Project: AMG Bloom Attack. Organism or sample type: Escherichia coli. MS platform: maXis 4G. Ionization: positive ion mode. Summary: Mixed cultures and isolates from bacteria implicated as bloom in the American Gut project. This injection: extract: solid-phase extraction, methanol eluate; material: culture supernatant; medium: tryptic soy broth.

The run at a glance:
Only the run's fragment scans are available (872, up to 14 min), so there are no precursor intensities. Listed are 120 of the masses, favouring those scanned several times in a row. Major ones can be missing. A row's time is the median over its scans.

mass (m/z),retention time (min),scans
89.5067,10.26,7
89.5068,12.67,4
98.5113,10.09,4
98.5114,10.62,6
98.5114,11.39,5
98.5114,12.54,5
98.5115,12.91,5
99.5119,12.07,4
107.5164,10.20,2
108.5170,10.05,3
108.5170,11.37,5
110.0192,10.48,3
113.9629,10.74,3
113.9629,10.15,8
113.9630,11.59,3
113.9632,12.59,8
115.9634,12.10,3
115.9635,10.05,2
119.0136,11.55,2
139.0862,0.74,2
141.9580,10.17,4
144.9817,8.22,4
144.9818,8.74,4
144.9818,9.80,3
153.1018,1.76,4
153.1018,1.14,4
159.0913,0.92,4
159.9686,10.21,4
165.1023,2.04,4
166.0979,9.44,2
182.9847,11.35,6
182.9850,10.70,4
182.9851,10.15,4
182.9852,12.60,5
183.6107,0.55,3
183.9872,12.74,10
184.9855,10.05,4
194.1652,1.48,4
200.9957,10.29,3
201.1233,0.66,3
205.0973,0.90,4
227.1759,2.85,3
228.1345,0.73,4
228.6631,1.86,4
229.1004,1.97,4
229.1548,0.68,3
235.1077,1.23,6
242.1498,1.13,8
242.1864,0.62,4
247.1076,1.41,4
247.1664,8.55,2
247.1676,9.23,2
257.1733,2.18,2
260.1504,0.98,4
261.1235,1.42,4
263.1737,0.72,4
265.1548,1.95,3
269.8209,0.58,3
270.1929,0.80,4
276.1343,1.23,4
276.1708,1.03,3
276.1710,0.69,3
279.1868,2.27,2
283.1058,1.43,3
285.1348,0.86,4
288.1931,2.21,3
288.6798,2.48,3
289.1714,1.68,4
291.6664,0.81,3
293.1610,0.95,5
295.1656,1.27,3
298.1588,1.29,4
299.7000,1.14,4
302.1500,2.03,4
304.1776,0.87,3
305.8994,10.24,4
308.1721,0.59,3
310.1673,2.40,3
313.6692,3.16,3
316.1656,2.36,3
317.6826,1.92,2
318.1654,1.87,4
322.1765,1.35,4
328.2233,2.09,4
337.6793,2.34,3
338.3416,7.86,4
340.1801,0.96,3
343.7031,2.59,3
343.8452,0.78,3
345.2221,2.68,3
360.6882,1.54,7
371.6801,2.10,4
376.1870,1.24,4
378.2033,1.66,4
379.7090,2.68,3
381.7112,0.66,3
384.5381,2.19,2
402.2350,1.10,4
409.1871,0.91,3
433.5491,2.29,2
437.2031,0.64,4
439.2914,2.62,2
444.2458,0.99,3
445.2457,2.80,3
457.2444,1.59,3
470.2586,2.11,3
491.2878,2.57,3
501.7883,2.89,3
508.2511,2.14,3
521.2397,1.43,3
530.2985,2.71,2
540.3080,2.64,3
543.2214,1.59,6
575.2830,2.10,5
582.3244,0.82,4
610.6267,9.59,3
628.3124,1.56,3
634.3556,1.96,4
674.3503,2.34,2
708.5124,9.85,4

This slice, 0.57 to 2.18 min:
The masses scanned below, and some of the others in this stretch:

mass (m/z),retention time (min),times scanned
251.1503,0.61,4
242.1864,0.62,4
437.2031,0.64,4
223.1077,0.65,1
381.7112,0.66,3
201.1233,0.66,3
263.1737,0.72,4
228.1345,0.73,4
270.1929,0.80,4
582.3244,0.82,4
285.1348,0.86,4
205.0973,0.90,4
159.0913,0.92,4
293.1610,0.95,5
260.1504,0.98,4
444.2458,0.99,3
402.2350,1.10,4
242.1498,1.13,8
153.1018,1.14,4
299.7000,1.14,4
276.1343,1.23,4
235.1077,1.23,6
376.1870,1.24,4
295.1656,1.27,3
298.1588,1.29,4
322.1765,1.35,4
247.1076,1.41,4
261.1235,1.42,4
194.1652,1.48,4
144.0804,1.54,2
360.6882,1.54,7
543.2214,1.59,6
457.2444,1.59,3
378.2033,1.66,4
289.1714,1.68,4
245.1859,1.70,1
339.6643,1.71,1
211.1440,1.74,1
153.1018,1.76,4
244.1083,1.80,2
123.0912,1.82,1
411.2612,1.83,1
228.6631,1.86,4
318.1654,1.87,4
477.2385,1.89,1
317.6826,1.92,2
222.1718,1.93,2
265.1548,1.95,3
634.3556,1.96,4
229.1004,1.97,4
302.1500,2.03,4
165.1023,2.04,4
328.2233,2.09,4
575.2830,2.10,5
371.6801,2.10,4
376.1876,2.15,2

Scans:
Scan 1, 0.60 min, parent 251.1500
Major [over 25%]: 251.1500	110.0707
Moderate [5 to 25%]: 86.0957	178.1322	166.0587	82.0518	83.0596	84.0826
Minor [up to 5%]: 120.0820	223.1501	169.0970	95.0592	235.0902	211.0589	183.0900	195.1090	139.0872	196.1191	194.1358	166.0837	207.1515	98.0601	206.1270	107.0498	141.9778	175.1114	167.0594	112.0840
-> Tentative composition C12H19N4O2+. Estimated probability 0.84. Likely class: Carboxylic acids and derivatives.
Peaks: 83.0596 = C4H7N2+; 86.0957 = C5H12N+; 95.0592 = C5H7N2+; 98.0601 = C5H8NO+; 107.0498 = C7H7O+; 110.0707 = C5H8N3+; 120.0820 = C8H10N+; 139.0872 = C7H11N2O+; 169.0970 = C8H13N2O2+; 178.1322 = C10H16N3+; 206.1270 = C11H16N3O+; 251.1500 = C12H19N4O2+ (precursor)

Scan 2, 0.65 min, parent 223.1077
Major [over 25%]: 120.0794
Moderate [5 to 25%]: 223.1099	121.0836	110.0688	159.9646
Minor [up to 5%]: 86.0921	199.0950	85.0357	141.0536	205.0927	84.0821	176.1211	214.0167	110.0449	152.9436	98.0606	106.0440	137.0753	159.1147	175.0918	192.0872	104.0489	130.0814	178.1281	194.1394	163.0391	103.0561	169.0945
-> Ion C11H15N2O3+, likely [M+H]+ of C11H14N2O3; structure open. Estimated probability 0.92. Likely class: Carboxylic acids and derivatives.
Peaks: 120.0794 = C8H10N+

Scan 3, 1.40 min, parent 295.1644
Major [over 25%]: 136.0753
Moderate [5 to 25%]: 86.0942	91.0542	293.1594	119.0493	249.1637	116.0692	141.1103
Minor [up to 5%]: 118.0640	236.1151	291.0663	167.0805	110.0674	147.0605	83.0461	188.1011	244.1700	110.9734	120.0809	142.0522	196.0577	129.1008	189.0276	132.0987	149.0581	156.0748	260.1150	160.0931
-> Ion C15H23N2O4+, likely [M+H]+ of C15H22N2O4; structure open. Estimated probability 0.98. Likely class: Carboxylic acids and derivatives.
Peaks: 91.0542 = C7H7+; 116.0692 = C5H10NO2+; 118.0640 = C8H8N+; 119.0493 = C8H7O+; 136.0753 = C8H10NO+

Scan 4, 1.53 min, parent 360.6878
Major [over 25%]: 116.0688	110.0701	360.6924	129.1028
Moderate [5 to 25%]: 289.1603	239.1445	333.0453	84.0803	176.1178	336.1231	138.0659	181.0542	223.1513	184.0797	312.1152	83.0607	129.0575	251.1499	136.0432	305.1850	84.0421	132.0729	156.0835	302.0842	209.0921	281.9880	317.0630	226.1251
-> Small ions: 116.0688 C5H10NO2+, 84.0803 C5H10N+, 83.0607 C4H7N2+.

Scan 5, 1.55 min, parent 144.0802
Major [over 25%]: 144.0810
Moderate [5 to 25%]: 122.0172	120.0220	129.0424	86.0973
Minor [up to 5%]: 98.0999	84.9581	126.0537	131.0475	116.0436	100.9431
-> Tentative composition C10H10N+. This scan alone may not settle the call.

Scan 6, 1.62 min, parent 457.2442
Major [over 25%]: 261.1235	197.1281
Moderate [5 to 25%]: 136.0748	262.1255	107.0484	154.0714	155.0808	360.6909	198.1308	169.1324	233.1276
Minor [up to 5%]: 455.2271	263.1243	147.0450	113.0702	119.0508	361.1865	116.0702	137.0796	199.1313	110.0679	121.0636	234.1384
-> [M+H]+ of C24H32N4O5; a weak lead is Mabetailiamide, CC(C)C1NC(=O)C2CCCN2C(=O)C(Cc2ccc(O)cc2)NC(=O)C2CCCN2C1=O or something close to it. Estimated probability 0.59.
Peaks: 107.0484 = C7H7O+; 136.0748 = C8H10NO+; 154.0714 = C4H12NO5+; 155.0808 = C7H11N2O2+; 169.1324 = C9H17N2O+; 197.1281 = C10H17N2O2+; 233.1276 = C13H17N2O2+; 261.1235 = C14H17N2O3+

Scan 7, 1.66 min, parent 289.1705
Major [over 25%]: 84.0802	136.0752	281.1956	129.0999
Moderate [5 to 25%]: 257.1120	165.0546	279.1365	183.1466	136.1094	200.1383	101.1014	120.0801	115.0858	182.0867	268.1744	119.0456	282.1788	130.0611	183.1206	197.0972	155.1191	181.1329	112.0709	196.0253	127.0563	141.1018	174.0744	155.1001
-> Small ions: 155.1191 C8H15N2O+, 115.0858 C5H11N2O+, 84.0802 C5H10N+. Possible markers: 84.0802 (lysine or pipecolate immonium).

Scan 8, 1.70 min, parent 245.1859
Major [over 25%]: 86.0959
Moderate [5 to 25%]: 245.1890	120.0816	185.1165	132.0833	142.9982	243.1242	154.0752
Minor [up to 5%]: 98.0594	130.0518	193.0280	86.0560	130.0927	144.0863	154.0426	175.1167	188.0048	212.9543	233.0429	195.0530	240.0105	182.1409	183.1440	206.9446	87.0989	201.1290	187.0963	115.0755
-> Ion C12H25N2O3+, likely [M+H]+ of C12H24N2O3; structure open. Estimated probability 0.90.
Peaks: 86.0959 = C5H12N+; 98.0594 = C5H8NO+; 120.0816 = C8H10N+; 185.1165 = C10H17O3+
Possible structures for C12H24N2O3 [M+H]+ (probability): Leucylleucine, CC(C)CC(N)C(=O)NC(CC(C)C)C(=O)O (0.21); H-Leu-Ile-OH, CCC(C)C(NC(=O)C(N)CC(C)C)C(=O)O (0.04); none of these (0.75)

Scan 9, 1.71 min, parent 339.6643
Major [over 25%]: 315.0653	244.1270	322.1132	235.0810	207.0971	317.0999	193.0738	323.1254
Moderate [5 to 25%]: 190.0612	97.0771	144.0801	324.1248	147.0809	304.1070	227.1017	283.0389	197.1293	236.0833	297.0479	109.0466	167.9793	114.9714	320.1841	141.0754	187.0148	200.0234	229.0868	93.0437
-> Small ions: 97.0771 C5H9N2+.

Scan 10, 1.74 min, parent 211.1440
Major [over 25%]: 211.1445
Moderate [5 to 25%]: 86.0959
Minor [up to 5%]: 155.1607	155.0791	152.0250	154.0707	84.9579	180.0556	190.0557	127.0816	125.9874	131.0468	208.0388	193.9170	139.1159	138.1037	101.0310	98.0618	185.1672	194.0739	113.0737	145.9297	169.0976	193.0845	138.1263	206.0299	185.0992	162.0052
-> The ion is C11H19N2O2+. This scan alone may not settle the call.

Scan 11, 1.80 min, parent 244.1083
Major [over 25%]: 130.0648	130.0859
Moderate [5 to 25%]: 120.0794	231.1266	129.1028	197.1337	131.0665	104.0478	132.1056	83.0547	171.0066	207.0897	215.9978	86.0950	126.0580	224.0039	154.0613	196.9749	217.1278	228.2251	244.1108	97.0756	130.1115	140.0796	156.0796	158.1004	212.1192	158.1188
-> Tentative composition C13H14N3O2+. Estimated probability 0.60.
Peaks: 97.0756 = C5H9N2+; 104.0478 = C7H6N+; 120.0794 = C8H10N+; 130.0648 = C9H8N+; 154.0613 = C6H8N3O2+; 156.0796 = C11H10N+

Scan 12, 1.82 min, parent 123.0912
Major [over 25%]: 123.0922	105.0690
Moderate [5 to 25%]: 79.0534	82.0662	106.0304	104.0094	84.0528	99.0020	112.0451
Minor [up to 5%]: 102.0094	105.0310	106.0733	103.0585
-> Ion C7H11N2+, likely [M+H]+ of C7H10N2; structure open.

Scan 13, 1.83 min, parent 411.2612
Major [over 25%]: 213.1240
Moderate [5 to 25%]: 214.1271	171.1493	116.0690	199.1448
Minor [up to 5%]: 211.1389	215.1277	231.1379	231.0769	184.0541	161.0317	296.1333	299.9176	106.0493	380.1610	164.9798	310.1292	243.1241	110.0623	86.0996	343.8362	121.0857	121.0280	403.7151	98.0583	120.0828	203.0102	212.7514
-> [M+H]+ of C20H34N4O5; probably CC(C)C(N)C(=O)NC(C(=O)N1CCCC1C(=O)N1CCCC1C(=O)O)C(C)C or a near isomer. Estimated probability 0.75. Likely class: Polypeptides.
Peaks: 171.1493 = C9H19N2O+; 199.1448 = C10H19N2O2+; 213.1240 = C10H17N2O3+

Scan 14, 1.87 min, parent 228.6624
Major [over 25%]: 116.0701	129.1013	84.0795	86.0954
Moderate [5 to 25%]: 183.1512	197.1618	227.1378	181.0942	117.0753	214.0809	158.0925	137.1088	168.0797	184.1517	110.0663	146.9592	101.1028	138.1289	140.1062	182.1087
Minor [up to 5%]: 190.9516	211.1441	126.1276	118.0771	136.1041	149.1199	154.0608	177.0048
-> Not annotated.

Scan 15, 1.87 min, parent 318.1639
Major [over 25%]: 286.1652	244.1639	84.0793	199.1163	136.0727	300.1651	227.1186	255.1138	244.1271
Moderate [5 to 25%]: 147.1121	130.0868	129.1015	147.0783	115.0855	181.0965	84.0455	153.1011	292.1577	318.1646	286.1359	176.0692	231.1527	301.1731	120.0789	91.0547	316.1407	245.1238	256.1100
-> Neutral losses: C2H2O3 to 244.1639, C8H13NO5 to 115.0855. Small ions: 115.0855 C5H11N2O+, 91.0547 C7H7+, 84.0793 C5H10N+, 84.0455 C4H6NO+. Possible markers: 84.0793 (lysine or pipecolate immonium).

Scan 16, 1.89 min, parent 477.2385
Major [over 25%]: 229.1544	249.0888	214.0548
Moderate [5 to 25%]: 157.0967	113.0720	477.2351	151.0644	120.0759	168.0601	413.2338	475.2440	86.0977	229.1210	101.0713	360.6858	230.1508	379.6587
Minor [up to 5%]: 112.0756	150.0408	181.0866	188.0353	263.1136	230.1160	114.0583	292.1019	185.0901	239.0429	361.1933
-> Ion C20H37N4O7S+, likely [M+H]+ of C20H36N4O7S; structure open. Estimated probability 0.86. Likely class: Polypeptides. This scan alone may not settle the call.
Peaks: 86.0977 = C5H12N+; 101.0713 = C4H9N2O+; 112.0756 = C6H10NO+; 113.0720 = C5H9N2O+; 120.0759 = C3H10N3O2+; 150.0408 = C4H8NO5+; 157.0967 = C7H13N2O2+; 181.0866 = C10H13O3+; 185.0901 = C8H13N2O3+; 229.1210 = C15H17O2+; 229.1544 = C11H21N2O3+; 230.1160 = C14H16NO2+; 263.1136 = C11H19O7+; 477.2351 = C20H37N4O7S+ (precursor)
Possible structures for C20H36N4O7S [M+H]+ (probability): CCC(C)C(NC(=O)C1CCCN1C(=O)C(CCS(C)=O)NC(=O)C(N)C(C)O)C(=O)O (in silico) (0.07); CC(C)CC(NC(=O)C1CCCN1C(=O)C(CCS(C)=O)NC(=O)C(N)C(C)O)C(=O)O (in silico) (0.03); none of these (0.90)

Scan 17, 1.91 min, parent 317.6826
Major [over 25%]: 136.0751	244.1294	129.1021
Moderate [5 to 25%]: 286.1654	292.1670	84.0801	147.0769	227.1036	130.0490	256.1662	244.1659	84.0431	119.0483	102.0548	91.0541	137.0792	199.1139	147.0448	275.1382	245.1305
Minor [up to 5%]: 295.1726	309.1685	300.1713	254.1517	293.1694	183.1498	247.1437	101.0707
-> Small ions: 102.0548 C4H8NO2+, 84.0801 C5H10N+. Possible markers: 84.0801 (lysine or pipecolate immonium).

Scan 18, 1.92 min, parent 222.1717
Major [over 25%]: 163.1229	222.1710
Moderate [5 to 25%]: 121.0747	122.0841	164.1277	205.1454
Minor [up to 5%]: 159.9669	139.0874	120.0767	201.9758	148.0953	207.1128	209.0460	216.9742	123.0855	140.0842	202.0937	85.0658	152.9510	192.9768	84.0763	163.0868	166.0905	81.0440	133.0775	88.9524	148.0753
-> Ion C11H20N5+, likely [M+H]+ of C11H19N5; structure open. This scan alone may not settle the call. Estimated probability 0.89.
Peaks: 121.0747 = C7H9N2+; 163.1229 = C10H15N2+; 205.1454 = C11H17N4+; 222.1710 = C11H20N5+ (precursor)

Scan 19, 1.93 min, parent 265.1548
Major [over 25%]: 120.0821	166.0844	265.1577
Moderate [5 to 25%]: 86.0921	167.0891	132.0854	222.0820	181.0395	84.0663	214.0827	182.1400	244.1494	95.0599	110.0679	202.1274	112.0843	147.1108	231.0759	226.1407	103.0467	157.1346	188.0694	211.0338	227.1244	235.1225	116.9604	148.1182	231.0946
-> Ion C14H21N2O3+, likely [M+H]+ of C14H20N2O3; structure open. This scan alone may not settle the call. Estimated probability 0.79.
Peaks: 95.0599 = C5H7N2+; 120.0821 = C8H10N+; 147.1108 = C6H15N2O2+; 157.1346 = C8H17N2O+; 166.0844 = C9H12NO2+; 188.0694 = C11H10NO2+

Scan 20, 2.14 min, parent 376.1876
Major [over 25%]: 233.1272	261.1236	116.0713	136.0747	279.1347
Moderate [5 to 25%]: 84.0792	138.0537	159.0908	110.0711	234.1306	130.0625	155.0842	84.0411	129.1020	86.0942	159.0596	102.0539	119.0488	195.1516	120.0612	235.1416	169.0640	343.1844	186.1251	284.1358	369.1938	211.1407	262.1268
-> Ion C19H26N3O5+, likely [M+H]+ of C19H25N3O5; structure open. Estimated probability 0.90.
Peaks: 84.0792 = C5H10N+; 102.0539 = C4H8NO2+; 110.0711 = C5H8N3+; 116.0713 = C5H10NO2+; 119.0488 = C8H7O+; 129.1020 = C6H13N2O+; 136.0747 = C8H10NO+; 138.0537 = C7H8NO2+; 155.0842 = C12H11+; 159.0908 = C10H11N2+; 169.0640 = C12H9O+; 233.1272 = C13H17N2O2+; 235.1416 = C13H19N2O2+; 261.1236 = C14H17N2O3+; 279.1347 = C14H19N2O4+
Possible structures for C19H25N3O5 [M+H]+ (probability): Pro-Tyr-Pro, O=C(NC(Cc1ccc(O)cc1)C(=O)N1CCCC1C(=O)O)C1CCCN1 (0.42); Tyr-Pro-Pro, NC(Cc1ccc(O)cc1)C(=O)N1CCCC1C(=O)N1CCCC1C(=O)O (0.04); none of these (0.54)

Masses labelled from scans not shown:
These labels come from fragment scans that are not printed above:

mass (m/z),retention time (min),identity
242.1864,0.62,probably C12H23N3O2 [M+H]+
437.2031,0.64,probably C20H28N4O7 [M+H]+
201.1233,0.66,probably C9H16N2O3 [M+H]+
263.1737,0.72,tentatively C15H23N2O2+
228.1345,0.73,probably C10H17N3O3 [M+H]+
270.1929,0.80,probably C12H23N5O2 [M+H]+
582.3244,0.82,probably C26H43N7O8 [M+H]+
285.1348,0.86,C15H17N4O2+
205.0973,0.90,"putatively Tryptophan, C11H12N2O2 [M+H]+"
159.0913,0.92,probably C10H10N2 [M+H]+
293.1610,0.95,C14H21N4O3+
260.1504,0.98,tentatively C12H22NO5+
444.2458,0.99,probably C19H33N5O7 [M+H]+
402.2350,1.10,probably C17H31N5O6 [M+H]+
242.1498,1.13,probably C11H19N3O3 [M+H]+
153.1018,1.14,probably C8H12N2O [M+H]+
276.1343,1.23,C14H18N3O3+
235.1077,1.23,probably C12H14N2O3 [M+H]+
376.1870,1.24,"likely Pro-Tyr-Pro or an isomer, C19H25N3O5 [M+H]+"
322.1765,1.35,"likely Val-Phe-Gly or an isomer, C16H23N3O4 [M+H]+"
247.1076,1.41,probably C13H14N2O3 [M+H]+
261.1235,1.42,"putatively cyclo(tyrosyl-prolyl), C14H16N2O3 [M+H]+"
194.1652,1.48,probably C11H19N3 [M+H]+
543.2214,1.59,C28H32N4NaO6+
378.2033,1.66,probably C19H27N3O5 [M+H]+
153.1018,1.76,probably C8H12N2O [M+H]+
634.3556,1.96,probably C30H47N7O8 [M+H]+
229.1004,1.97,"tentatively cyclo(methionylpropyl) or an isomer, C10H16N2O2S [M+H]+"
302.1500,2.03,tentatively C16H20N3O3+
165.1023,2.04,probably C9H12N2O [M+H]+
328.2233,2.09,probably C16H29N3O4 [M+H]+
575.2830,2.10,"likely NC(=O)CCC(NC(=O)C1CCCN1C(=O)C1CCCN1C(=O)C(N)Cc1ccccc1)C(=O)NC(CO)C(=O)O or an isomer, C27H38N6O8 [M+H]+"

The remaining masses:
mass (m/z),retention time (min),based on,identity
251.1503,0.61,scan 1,tentatively C12H19N4O2+
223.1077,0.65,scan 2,probably C11H14N2O3 [M+H]+
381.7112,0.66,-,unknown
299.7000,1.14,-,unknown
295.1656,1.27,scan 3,probably C15H22N2O4 [M+H]+
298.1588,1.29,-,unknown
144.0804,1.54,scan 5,tentatively C10H10N+
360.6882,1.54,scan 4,unknown
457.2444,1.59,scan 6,"tentatively Mabetailiamide or an isomer, C24H32N4O5 [M+H]+"
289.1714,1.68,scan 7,unknown
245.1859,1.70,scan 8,probably C12H24N2O3 [M+H]+
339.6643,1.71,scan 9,unknown
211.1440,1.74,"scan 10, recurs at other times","probably C11H19N2O2+ (perhaps background, or a peak's tail)"
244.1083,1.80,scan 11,tentatively C13H14N3O2+
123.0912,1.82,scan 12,probably C7H10N2 [M+H]+
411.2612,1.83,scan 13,"likely CC(C)C(N)C(=O)NC(C(=O)N1CCCC1C(=O)N1CCCC1C(=O)O)C(C)C or an isomer, C20H34N4O5 [M+H]+"
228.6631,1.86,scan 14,unknown
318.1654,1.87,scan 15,unknown
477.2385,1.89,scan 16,probably C20H36N4O7S [M+H]+
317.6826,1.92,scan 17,unknown
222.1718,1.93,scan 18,probably C11H19N5 [M+H]+
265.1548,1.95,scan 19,probably C14H20N2O3 [M+H]+
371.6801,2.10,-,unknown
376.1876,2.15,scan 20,probably C19H25N3O5 [M+H]+